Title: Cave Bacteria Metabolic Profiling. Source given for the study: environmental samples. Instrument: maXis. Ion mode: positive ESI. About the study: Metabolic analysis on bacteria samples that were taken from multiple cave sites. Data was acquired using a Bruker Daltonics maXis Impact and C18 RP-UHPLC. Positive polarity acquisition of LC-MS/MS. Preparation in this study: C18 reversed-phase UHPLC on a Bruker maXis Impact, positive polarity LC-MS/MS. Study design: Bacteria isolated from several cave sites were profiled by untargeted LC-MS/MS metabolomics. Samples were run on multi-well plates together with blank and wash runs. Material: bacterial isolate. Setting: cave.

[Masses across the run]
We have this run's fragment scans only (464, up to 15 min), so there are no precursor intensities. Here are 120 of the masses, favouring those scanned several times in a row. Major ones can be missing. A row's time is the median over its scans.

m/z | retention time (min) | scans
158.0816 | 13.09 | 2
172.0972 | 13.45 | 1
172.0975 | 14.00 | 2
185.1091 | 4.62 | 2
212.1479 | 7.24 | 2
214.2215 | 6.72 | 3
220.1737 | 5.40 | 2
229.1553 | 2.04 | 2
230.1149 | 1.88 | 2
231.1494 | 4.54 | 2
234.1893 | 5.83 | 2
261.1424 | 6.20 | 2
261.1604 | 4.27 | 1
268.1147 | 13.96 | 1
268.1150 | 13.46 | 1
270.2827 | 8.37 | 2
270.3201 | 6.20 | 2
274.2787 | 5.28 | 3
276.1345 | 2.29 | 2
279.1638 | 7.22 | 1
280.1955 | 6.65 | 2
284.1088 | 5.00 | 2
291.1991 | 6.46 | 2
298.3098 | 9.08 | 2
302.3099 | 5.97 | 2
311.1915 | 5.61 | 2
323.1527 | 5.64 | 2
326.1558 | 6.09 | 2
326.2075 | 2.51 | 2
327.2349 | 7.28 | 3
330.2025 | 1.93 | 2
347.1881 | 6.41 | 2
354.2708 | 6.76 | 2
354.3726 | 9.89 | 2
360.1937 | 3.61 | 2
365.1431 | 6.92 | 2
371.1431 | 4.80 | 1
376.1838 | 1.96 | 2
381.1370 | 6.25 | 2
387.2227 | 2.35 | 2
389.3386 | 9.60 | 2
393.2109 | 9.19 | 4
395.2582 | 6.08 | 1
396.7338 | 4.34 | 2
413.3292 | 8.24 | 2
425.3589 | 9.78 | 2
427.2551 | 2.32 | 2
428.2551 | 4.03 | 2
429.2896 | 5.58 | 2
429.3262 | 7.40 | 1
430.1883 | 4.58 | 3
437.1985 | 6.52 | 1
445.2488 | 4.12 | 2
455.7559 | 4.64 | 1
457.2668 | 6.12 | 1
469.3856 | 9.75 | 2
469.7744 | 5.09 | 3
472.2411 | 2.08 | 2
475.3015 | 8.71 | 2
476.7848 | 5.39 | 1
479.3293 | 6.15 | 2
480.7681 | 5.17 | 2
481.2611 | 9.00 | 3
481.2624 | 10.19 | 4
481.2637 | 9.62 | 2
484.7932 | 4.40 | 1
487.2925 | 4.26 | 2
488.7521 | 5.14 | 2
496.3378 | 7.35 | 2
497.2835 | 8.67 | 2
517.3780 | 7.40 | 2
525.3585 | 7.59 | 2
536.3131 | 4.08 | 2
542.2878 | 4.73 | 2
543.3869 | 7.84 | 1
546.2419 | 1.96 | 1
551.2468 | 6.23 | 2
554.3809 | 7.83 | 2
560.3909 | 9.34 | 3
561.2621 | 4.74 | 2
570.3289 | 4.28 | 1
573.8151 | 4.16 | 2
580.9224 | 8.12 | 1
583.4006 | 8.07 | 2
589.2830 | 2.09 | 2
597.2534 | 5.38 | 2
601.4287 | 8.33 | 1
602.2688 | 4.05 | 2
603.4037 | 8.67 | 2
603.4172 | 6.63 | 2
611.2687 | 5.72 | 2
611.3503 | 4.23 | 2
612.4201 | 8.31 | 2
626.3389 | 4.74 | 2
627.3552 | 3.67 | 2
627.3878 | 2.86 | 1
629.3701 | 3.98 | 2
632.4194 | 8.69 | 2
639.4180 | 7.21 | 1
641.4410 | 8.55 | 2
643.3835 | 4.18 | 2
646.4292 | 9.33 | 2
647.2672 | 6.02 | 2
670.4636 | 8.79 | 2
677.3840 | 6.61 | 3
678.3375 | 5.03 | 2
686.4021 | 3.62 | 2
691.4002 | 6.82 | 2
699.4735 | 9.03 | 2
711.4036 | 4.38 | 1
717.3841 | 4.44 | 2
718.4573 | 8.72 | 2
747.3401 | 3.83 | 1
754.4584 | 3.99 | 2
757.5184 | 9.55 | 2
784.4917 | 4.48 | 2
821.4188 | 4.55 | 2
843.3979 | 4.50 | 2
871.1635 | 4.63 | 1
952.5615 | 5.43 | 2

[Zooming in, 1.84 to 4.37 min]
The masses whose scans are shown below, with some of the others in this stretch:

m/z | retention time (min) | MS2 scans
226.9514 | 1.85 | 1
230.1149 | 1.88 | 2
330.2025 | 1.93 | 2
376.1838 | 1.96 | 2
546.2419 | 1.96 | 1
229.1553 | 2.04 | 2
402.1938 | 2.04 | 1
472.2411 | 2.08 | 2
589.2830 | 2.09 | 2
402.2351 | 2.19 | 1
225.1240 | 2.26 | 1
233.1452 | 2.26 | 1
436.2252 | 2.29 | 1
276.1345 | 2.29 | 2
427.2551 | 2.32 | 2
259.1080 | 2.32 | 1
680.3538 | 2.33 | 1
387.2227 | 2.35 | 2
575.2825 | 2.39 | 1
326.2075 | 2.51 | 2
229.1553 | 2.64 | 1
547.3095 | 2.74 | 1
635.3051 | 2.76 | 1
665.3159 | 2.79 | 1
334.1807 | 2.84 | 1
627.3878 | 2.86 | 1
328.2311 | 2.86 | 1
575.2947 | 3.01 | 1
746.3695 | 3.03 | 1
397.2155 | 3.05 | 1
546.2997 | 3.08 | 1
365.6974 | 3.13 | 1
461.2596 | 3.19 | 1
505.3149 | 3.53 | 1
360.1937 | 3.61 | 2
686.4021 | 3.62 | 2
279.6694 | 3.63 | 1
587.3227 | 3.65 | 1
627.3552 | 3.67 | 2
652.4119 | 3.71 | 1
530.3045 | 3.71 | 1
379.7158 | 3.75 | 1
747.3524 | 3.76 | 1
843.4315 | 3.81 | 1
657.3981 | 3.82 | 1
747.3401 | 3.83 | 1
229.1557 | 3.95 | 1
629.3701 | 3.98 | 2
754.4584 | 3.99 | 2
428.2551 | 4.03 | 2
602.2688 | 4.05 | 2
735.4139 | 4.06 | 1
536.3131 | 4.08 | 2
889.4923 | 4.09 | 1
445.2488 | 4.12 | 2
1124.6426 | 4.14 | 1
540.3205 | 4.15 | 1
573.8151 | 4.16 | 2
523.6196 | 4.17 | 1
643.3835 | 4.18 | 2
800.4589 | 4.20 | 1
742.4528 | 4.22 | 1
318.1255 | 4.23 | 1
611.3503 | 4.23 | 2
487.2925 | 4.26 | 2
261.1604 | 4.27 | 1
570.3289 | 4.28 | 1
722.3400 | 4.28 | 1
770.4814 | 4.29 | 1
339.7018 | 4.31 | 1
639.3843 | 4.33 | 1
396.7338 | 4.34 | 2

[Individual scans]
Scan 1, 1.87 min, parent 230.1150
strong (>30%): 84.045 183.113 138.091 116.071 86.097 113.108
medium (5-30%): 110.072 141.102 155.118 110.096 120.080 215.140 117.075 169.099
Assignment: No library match. No formula scored well. Fragments with one fitting formula: 116.071 C5H10NO2+, 113.108 C6H13N2+, 86.097 C5H12N+, 84.045 C4H6NO+.

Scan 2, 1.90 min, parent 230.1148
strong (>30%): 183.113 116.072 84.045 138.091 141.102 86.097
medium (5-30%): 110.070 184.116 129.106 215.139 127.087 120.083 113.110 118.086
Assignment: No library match. Candidate ion formulas, none certain: C9H16N3O4+, score 0.12. Fragments with one fitting formula: 118.086 C5H12NO2+, 116.072 C5H10NO2+, 86.097 C5H12N+, 84.045 C4H6NO+.

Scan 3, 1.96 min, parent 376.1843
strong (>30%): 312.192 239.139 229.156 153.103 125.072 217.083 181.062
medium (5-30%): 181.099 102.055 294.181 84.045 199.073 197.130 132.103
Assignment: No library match. No formula scored well. Fragments with one fitting formula: 102.055 C4H8NO2+, 84.045 C4H6NO+.

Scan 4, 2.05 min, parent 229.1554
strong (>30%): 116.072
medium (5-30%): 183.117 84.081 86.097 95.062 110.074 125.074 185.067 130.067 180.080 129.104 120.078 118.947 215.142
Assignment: Ion C11H21N2O3+, likely [M+H]+ of C11H20N2O3; structure open. Likely class: Carboxylic acids and derivatives.
Fragment ions:
m/z 215.142 C10H19N2O3+
m/z 116.072 C5H10NO2+
m/z 86.097 C5H12N+
m/z 84.081 C5H10N+

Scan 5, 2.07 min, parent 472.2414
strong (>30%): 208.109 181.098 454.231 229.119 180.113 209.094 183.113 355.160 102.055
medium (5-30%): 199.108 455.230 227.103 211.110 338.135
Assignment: Ion C20H34N5O8+, likely [M+H]+ of C20H33N5O8; structure open.
Chance of each structure for C20H33N5O8 [M+H]+:
CC(C)C(NC(=O)C(CCC(=O)O)NC(=O)C1CCCN1C(=O)C(N)CCC(N)=O)C(=O)O (in silico) (13%)
CC(C)C(NC(=O)C(CCC(=O)O)NC(=O)C(CCC(N)=O)NC(=O)C1CCCN1)C(=O)O (in silico) (3%)
other (84%)
Fragment ions:
m/z 454.231 C20H32N5O7+
m/z 355.160 C15H23N4O6+
m/z 338.135 C15H20N3O6+
m/z 229.119 C10H17N2O4+
m/z 227.103 C10H15N2O4+
m/z 208.109 C10H14N3O2+
m/z 199.108 C9H15N2O3+
m/z 183.113 C9H15N2O2+
m/z 181.098 C9H13N2O2+
m/z 180.113 C9H14N3O+
m/z 102.055 C4H8NO2+

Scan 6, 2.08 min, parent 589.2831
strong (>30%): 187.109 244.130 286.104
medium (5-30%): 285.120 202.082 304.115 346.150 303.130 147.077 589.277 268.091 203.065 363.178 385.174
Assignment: Best ion formula, uncertain: C24H41N6O11+. This scan alone may not settle the call.
Fragment ions:
m/z 589.277 precursor
m/z 244.130 C10H18N3O4+
m/z 202.082 C7H12N3O4+
m/z 187.109 C8H15N2O3+
m/z 147.077 C5H11N2O3+

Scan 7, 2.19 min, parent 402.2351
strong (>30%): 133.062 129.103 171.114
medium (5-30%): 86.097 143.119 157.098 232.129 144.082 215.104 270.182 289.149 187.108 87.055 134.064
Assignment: Ion C17H32N5O6+, likely [M+H]+ of C17H31N5O6; structure open. Likely class: Polypeptides.
Fragment ions:
m/z 289.149 C11H21N4O5+
m/z 270.182 C13H24N3O3+
m/z 232.129 C9H18N3O4+
m/z 187.108 C8H15N2O3+
m/z 171.114 C8H15N2O2+
m/z 157.098 C7H13N2O2+
m/z 144.082 C10H10N+
m/z 143.119 C7H15N2O+
m/z 133.062 C4H9N2O3+
m/z 129.103 C6H13N2O+
m/z 87.055 C3H7N2O+
m/z 86.097 C5H12N+

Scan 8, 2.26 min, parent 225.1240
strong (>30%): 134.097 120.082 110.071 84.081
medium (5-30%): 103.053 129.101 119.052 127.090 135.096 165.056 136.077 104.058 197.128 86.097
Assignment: Best ion formula, uncertain: C11H17N2O3+.
Fragment ions:
m/z 197.128 C10H17N2O2+
m/z 165.056 C9H9O3+
m/z 136.077 C8H10NO+
m/z 134.097 C9H12N+
m/z 129.101 C6H13N2O+
m/z 120.082 C8H10N+
m/z 103.053 C8H7+
m/z 86.097 C5H12N+
m/z 84.081 C5H10N+

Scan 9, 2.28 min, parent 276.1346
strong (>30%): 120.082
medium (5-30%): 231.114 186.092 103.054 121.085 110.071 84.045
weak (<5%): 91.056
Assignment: [M+H]+ of C14H17N3O3; a weak lead is Cyclo(S-Phe-S-Gln), NC(=O)CCC1NC(=O)C(Cc2ccccc2)NC1=O or something close to it.
Fragment ions:
m/z 231.114 C13H15N2O2+
m/z 186.092 C12H12NO+
m/z 120.082 C8H10N+
m/z 110.071 C5H8N3+
m/z 103.054 C8H7+
m/z 91.056 C7H7+
m/z 84.045 C4H6NO+

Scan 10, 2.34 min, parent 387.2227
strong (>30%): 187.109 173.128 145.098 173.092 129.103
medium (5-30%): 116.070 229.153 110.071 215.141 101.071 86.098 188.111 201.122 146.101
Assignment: Ion C17H31N4O6+, likely [M+H]+ of C17H30N4O6; structure open.
Fragment ions:
m/z 229.153 C11H21N2O3+
m/z 201.122 C9H17N2O3+
m/z 187.109 C8H15N2O3+
m/z 173.128 C8H17N2O2+
m/z 173.092 C7H13N2O3+
m/z 145.098 C6H13N2O2+
m/z 129.103 C6H13N2O+
m/z 116.070 C5H10NO2+
m/z 110.071 C5H8N3+
m/z 101.071 C4H9N2O+
m/z 86.098 C5H12N+

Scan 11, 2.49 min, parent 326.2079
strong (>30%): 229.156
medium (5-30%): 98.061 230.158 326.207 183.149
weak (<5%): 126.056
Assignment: [M+H]+ of C16H27N3O4; a weak lead is Pro-Pro-Ile, CCC(C)C(NC(=O)C1CCCN1C(=O)C1CCCN1)C(=O)O or something close to it.
Chance of each structure for C16H27N3O4 [M+H]+:
Pro-Pro-Ile, CCC(C)C(NC(=O)C1CCCN1C(=O)C1CCCN1)C(=O)O (12%)
Pro-Pro-Leu, CC(C)CC(NC(=O)C1CCCN1C(=O)C1CCCN1)C(=O)O (3%)
other (85%)
Fragment ions:
m/z 326.207 precursor
m/z 229.156 C11H21N2O3+
m/z 183.149 C10H19N2O+
m/z 126.056 C6H8NO2+
m/z 98.061 C5H8NO+

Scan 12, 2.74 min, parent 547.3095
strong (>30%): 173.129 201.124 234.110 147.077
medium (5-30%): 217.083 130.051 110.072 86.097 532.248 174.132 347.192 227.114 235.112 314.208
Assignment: Ion C23H43N6O9+, likely [M+H]+ of C23H42N6O9; structure open.
Fragment ions:
m/z 234.110 C8H16N3O5+
m/z 201.124 C9H17N2O3+
m/z 173.129 C8H17N2O2+
m/z 147.077 C5H11N2O3+
m/z 130.051 C5H8NO3+
m/z 110.072 C5H8N3+
m/z 86.097 C5H12N+

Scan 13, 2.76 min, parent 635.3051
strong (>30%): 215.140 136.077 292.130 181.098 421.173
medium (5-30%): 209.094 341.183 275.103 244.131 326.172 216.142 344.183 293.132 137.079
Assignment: Ion C29H43N6O10+, likely [M+H]+ of C29H42N6O10; structure open. Likely class: Carboxylic acids and derivatives.
Chance of each structure for C29H42N6O10 [M+H]+:
CC(C)C(NC(=O)C1CCCN1C(=O)C(CCC(=O)O)NC(=O)C(CCC(N)=O)NC(=O)C(N)Cc1ccc(O)cc1)C(=O)O (in silico) (23%)
other (77%)
Fragment ions:
m/z 215.140 C10H19N2O3+
m/z 209.094 C10H13N2O3+
m/z 181.098 C9H13N2O2+
m/z 136.077 C8H10NO+

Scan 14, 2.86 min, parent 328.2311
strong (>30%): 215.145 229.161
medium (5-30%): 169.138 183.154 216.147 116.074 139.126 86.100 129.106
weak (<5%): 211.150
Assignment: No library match. Candidate ion formulas, none certain: C18H34NO2S+, score 0.16.

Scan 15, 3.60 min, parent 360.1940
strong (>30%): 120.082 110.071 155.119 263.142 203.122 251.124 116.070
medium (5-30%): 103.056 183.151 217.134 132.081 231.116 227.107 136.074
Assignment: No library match. Candidate ion formulas, none certain: C16H30N3O4S+, score 0.10. Fragments with one fitting formula: 116.070 C5H10NO2+.

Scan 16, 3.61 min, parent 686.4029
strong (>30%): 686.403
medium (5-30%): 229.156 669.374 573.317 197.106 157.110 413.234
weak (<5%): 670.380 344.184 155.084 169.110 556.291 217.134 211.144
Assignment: [M+H]+ of C33H51N9O7; a weak lead is CCC(C)C(NC(=O)C1CCCN1C(=O)C(Cc1ccccc1)NC(=O)C1CCCN1C(=O)CNC(=O)C(N)CCCNC(=N)N)C(=O)O or something close to it. Likely class: Polypeptides.
Fragment ions:
m/z 686.403 precursor
m/z 669.374 C33H49N8O7+
m/z 217.134 C13H17N2O+
m/z 211.144 C11H19N2O2+
m/z 197.106 C13H13N2+
m/z 155.084 C12H11+

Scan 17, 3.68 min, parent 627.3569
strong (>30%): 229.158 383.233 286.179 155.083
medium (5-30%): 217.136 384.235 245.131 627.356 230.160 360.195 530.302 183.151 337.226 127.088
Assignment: Ion C32H47N6O7+, likely [M+H]+ of C32H46N6O7; structure open. Likely class: Polypeptides. This scan alone may not settle the call.
Chance of each structure for C32H46N6O7 [M+H]+:
Isoleucine, L-prolyl-phenylalanyl-prolylglycyl-prolyl-, CCC(C)C(NC(=O)C1CCCN1C(=O)CNC(=O)C1CCCN1C(=O)C(Cc1ccccc1)NC(=O)C1CCCN1)C(=O)O (16%)
CC(C)CC(NC(=O)C1CCCN1C(=O)CNC(=O)C1CCCN1C(=O)C(N)Cc1ccccc1)C(=O)N1CCCC1C(=O)O (in silico) (4%)
other (80%)
Fragment ions:
m/z 627.356 precursor
m/z 530.302 C27H40N5O6+
m/z 217.136 C13H17N2O+
m/z 183.151 C10H19N2O+
m/z 155.083 C7H11N2O2+
m/z 127.088 C6H11N2O+

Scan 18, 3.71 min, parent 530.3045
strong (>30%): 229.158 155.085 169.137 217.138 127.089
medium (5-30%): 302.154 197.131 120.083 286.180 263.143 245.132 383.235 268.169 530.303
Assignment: [M+H]+ of C27H39N5O6; a weak lead is CCC(C)C(NC(=O)C1CCCN1C(=O)CNC(=O)C1CCCN1C(=O)C(N)Cc1ccccc1)C(=O)O or something close to it. Likely class: Polypeptides.
Chance of each structure for C27H39N5O6 [M+H]+:
CCC(C)C(NC(=O)C1CCCN1C(=O)CNC(=O)C1CCCN1C(=O)C(N)Cc1ccccc1)C(=O)O (36%)
CC(C)CC(NC(=O)C1CCCN1C(=O)CNC(=O)C1CCCN1C(=O)C(N)Cc1ccccc1)C(=O)O (in silico) (8%)
CCC(C)C(NC(=O)C1CCCN1C(=O)C(Cc1ccccc1)NC(=O)C1CCCN1C(=O)CN)C(=O)O (4%)
other (52%)
Fragment ions:
m/z 530.303 precursor
m/z 383.235 C23H31N2O3+
m/z 286.180 C18H24NO2+
m/z 263.143 C19H19O+
m/z 245.132 C19H17+
m/z 229.158 C16H21O+
m/z 197.131 C15H17+
m/z 155.085 C12H11+
m/z 120.083 C8H10N+

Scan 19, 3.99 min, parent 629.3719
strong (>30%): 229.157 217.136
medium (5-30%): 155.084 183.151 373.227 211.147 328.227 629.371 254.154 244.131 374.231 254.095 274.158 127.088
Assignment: [M+H]+ of C32H48N6O7; a weak lead is CCC(C)C(NC(=O)C1CCCN1C(=O)C(Cc1ccccc1)NC(=O)C1CCCN1C(=O)CN)C(=O)NC(C(=O)O)C(C)C or something close to it. Likely class: Polypeptides.
Chance of each structure for C32H48N6O7 [M+H]+:
CCC(C)C(NC(=O)C1CCCN1C(=O)C(Cc1ccccc1)NC(=O)C1CCCN1C(=O)CN)C(=O)NC(C(=O)O)C(C)C (33%)
CC(C)CC(NC(=O)C1CCCN1C(=O)C(Cc1ccccc1)NC(=O)C1CCCN1C(=O)CN)C(=O)NC(C(=O)O)C(C)C (in silico) (4%)
other (63%)
Fragment ions:
m/z 629.371 precursor
m/z 328.227 C21H30NO2+
m/z 254.154 C17H20NO+
m/z 217.136 C13H17N2O+
m/z 183.151 C10H19N2O+
m/z 155.084 C12H11+
m/z 127.088 C6H11N2O+

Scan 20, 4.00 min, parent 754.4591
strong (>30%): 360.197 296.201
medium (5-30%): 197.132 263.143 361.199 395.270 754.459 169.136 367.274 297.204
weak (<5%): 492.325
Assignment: Ion C39H60N7O8+, likely [M+H]+ of C39H59N7O8; structure open.
Chance of each structure for C39H59N7O8 [M+H]+:
CC(C)C(N)C(=O)N1CCCC1C(=O)NC(C(=O)NC(C(=O)N1CCCC1C(=O)N1CCCC1C(=O)NC(Cc1ccccc1)C(=O)O)C(C)C)C(C)C (in silico) (12%)
other (88%)
Fragment ions:
m/z 754.459 precursor
m/z 263.143 C19H19O+
m/z 197.132 C15H17+

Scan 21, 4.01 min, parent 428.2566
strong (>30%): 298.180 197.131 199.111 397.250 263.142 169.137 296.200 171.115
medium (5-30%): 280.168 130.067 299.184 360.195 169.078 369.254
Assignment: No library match. Candidate ion formulas, none certain: C21H38N3O4S+, score 0.15. Neutral losses: C5H8 to 360.195.

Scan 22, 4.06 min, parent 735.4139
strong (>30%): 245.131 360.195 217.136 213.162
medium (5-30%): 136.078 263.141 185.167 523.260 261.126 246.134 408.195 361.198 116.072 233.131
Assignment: [M+H]+ of C39H54N6O8; a weak lead is CC(C)CC(N)C(=O)NC(C(=O)NC(Cc1ccc(O)cc1)C(=O)N1CCCC1C(=O)NC(Cc1ccccc1)C(=O)N1CCCC1C(=O)O)C(C)C or something close to it. Likely class: Polypeptides.
Chance of each structure for C39H54N6O8 [M+H]+:
CC(C)CC(N)C(=O)NC(C(=O)NC(Cc1ccc(O)cc1)C(=O)N1CCCC1C(=O)NC(Cc1ccccc1)C(=O)N1CCCC1C(=O)O)C(C)C (38%)
CCC(C)C(NC(=O)C(N)C(C)C)C(=O)NC(Cc1ccc(O)cc1)C(=O)N1CCCC1C(=O)NC(Cc1ccccc1)C(=O)N1CCCC1C(=O)O (in silico) (3%)
other (59%)
Fragment ions:
m/z 523.260 C28H35N4O6+
m/z 217.136 C13H17N2O+
m/z 185.167 C10H21N2O+
m/z 136.078 C8H10NO+
m/z 116.072 C5H10NO2+

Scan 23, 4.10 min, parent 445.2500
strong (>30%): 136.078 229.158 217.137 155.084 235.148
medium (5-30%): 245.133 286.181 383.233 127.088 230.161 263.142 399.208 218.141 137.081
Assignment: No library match. No formula scored well. Neutral losses: C2H6O to 399.208. Fragments with one fitting formula: 127.088 C6H11N2O+.

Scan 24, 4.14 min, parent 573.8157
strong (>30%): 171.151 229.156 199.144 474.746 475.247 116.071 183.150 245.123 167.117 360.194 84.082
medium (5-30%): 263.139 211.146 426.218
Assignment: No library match. No formula scored well. Fragments with one fitting formula: 116.071 C5H10NO2+, 84.082 C5H10N+.

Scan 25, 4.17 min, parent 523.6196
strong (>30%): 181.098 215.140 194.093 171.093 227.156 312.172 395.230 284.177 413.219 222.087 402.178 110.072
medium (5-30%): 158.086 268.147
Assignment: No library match. No formula scored well.

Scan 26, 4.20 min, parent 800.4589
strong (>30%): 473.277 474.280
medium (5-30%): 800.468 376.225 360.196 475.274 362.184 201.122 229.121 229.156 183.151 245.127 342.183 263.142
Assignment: Ion C40H62N7O10+, likely [M+H]+ of C40H61N7O10; structure open. Likely class: Polypeptides.
Fragment ions:
m/z 183.151 C10H19N2O+

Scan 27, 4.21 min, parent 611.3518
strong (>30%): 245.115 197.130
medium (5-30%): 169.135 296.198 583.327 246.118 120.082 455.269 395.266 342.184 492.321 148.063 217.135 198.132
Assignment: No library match. No formula scored well. Fragments with one fitting formula: 169.135 C9H17N2O+.

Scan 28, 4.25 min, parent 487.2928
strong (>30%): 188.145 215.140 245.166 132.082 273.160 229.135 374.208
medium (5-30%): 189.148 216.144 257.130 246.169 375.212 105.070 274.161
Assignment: Ion C26H39N4O5+, likely [M+H]+ of C26H38N4O5; structure open.
Fragment ions:
m/z 273.160 C16H21N2O2+
m/z 245.166 C15H21N2O+
m/z 229.135 C14H17N2O+
m/z 215.140 C10H19N2O3+
m/z 188.145 C13H18N+
m/z 132.082 C9H10N+
m/z 105.070 C8H9+

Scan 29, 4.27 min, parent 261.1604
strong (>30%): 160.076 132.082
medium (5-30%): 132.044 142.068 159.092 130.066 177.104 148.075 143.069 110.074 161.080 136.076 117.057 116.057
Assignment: Ion C15H21N2O2+, likely [M+H]+ of C15H20N2O2; structure open. Likely class: Indoles and derivatives.
Chance of each structure for C15H20N2O2 [M+H]+:
CC(C)CC(=O)NCCc1c[nH]c2ccc(O)cc12 (in silico) (7%)
CCC(C)C(=O)NCCc1c[nH]c2ccc(O)cc12 (in silico) (5%)
C5:0 Serotonin, CCCCC(=O)NCCc1c[nH]c2ccc(O)cc12 (in silico) (3%)
other (85%)
Fragment ions:
m/z 177.104 C10H13N2O+
m/z 160.076 C10H10NO+
m/z 159.092 C10H11N2+
m/z 148.075 C9H10NO+
m/z 136.076 C8H10NO+
m/z 132.082 C9H10N+
m/z 132.044 C8H6NO+
m/z 130.066 C9H8N+

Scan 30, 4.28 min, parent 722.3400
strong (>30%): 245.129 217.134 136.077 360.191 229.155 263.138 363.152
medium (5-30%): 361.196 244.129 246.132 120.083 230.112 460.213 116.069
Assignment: Ion C37H48N5O10+, likely [M+H]+ of C37H47N5O10; structure open.
Fragment ions:
m/z 245.129 C14H17N2O2+
m/z 244.129 C10H18N3O4+
m/z 229.155 C11H21N2O3+
m/z 217.134 C13H17N2O+
m/z 136.077 C8H10NO+

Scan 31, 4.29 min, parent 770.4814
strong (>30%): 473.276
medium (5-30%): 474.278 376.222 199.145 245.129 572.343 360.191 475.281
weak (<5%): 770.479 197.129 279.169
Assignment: Ion C40H64N7O8+, likely [M+H]+ of C40H63N7O8; structure open. Likely class: Polypeptides.
Chance of each structure for C40H63N7O8 [M+H]+:
CC(C)CC(NC(=O)C(Cc1ccccc1)NC(=O)C1CCCN1C(=O)C1CCCN1C(=O)C(NC(=O)C(NC(=O)C(N)C(C)C)C(C)C)C(C)C)C(=O)O (in silico) (15%)
other (85%)
Fragment ions:
m/z 770.479 precursor
m/z 245.129 C14H17N2O2+
m/z 199.145 C10H19N2O2+
m/z 197.129 C10H17N2O2+

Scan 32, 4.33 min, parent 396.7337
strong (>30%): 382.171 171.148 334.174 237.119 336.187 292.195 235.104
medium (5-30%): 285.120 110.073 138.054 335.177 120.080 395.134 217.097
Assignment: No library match. No formula scored well.

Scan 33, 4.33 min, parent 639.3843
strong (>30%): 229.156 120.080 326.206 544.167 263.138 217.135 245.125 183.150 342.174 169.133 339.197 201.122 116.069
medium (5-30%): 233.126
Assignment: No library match. No formula scored well. Fragments with one fitting formula: 116.069 C5H10NO2+.

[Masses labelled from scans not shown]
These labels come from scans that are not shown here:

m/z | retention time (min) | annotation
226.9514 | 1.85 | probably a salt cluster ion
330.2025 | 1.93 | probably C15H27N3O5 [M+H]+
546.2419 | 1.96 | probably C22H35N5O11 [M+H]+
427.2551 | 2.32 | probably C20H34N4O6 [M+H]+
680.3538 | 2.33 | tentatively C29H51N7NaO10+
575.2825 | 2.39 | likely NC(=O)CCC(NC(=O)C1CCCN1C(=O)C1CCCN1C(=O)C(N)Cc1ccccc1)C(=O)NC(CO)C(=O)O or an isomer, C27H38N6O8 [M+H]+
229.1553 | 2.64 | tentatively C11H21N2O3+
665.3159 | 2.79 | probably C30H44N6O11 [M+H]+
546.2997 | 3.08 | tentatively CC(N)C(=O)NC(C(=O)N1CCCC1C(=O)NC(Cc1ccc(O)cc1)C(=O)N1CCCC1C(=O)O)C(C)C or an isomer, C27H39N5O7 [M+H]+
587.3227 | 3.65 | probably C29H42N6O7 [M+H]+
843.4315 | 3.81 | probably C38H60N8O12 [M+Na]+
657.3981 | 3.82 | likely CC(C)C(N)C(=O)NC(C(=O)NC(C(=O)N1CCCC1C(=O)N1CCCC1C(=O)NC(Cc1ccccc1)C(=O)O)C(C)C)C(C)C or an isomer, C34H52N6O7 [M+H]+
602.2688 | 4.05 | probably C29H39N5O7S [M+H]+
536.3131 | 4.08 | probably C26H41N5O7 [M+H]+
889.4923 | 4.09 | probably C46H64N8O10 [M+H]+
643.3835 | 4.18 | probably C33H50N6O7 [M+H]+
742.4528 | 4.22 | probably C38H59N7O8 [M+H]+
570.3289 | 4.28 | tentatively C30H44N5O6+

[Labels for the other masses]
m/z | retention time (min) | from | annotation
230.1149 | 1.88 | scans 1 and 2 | unassigned
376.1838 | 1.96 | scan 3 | unassigned
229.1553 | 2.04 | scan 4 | probably C11H20N2O3 [M+H]+
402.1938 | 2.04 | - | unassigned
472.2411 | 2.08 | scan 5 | probably C20H33N5O8 [M+H]+
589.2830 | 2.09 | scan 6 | tentatively C24H41N6O11+
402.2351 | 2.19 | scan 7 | probably C17H31N5O6 [M+H]+
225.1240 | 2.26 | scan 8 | tentatively C11H17N2O3+
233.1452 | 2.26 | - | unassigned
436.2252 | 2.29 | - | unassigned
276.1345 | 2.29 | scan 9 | tentatively Cyclo(S-Phe-S-Gln) or an isomer, C14H17N3O3 [M+H]+
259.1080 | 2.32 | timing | probably [M+H-NH3]+ of the molecule that gives 276.1345 (tentatively Cyclo(S-Phe-S-Gln) or an isomer)
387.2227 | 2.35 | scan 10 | probably C17H30N4O6 [M+H]+
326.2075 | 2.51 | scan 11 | tentatively Pro-Pro-Ile or an isomer, C16H27N3O4 [M+H]+
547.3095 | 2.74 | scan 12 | probably C23H42N6O9 [M+H]+
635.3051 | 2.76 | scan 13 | probably C29H42N6O10 [M+H]+
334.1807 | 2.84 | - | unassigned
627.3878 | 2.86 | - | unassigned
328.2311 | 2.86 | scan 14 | unassigned
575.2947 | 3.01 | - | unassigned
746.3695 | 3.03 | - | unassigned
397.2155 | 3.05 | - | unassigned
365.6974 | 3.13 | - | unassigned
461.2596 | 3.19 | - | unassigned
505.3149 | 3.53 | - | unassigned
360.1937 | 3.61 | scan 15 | unassigned
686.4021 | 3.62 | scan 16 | tentatively CCC(C)C(NC(=O)C1CCCN1C(=O)C(Cc1ccccc1)NC(=O)C1CCCN1C(=O)CNC(=O)C(N)CCCNC(=N)N)C(=O)O or an isomer, C33H51N9O7 [M+H]+
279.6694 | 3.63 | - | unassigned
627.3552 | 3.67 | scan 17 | probably C32H46N6O7 [M+H]+
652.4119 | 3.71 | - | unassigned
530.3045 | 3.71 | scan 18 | tentatively CCC(C)C(NC(=O)C1CCCN1C(=O)CNC(=O)C1CCCN1C(=O)C(N)Cc1ccccc1)C(=O)O or an isomer, C27H39N5O6 [M+H]+
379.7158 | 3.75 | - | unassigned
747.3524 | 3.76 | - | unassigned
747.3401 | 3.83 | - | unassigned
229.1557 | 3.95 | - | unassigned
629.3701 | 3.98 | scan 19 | tentatively CCC(C)C(NC(=O)C1CCCN1C(=O)C(Cc1ccccc1)NC(=O)C1CCCN1C(=O)CN)C(=O)NC(C(=O)O)C(C)C or an isomer, C32H48N6O7 [M+H]+
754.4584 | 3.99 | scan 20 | probably C39H59N7O8 [M+H]+
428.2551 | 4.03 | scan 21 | unassigned
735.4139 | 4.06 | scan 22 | tentatively CC(C)CC(N)C(=O)NC(C(=O)NC(Cc1ccc(O)cc1)C(=O)N1CCCC1C(=O)NC(Cc1ccccc1)C(=O)N1CCCC1C(=O)O)C(C)C or an isomer, C39H54N6O8 [M+H]+
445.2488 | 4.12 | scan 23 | unassigned
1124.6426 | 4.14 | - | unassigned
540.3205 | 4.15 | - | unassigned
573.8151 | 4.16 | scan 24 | unassigned
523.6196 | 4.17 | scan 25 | unassigned
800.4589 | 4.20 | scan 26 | probably C40H61N7O10 [M+H]+
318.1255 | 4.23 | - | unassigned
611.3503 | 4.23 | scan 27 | unassigned
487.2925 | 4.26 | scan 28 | probably C26H38N4O5 [M+H]+
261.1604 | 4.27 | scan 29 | probably C15H20N2O2 [M+H]+
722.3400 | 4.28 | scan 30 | probably C37H47N5O10 [M+H]+
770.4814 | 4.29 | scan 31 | probably C40H63N7O8 [M+H]+
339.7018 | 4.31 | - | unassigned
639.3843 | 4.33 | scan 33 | unassigned
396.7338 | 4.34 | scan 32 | unassigned

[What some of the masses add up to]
- At 2.29 min, 2 masses probably come from one molecule, tentatively Cyclo(S-Phe-S-Gln) or an isomer (C14H17N3O3): 276.1345 [M+H]+ and 259.1080 [M+H-NH3]+.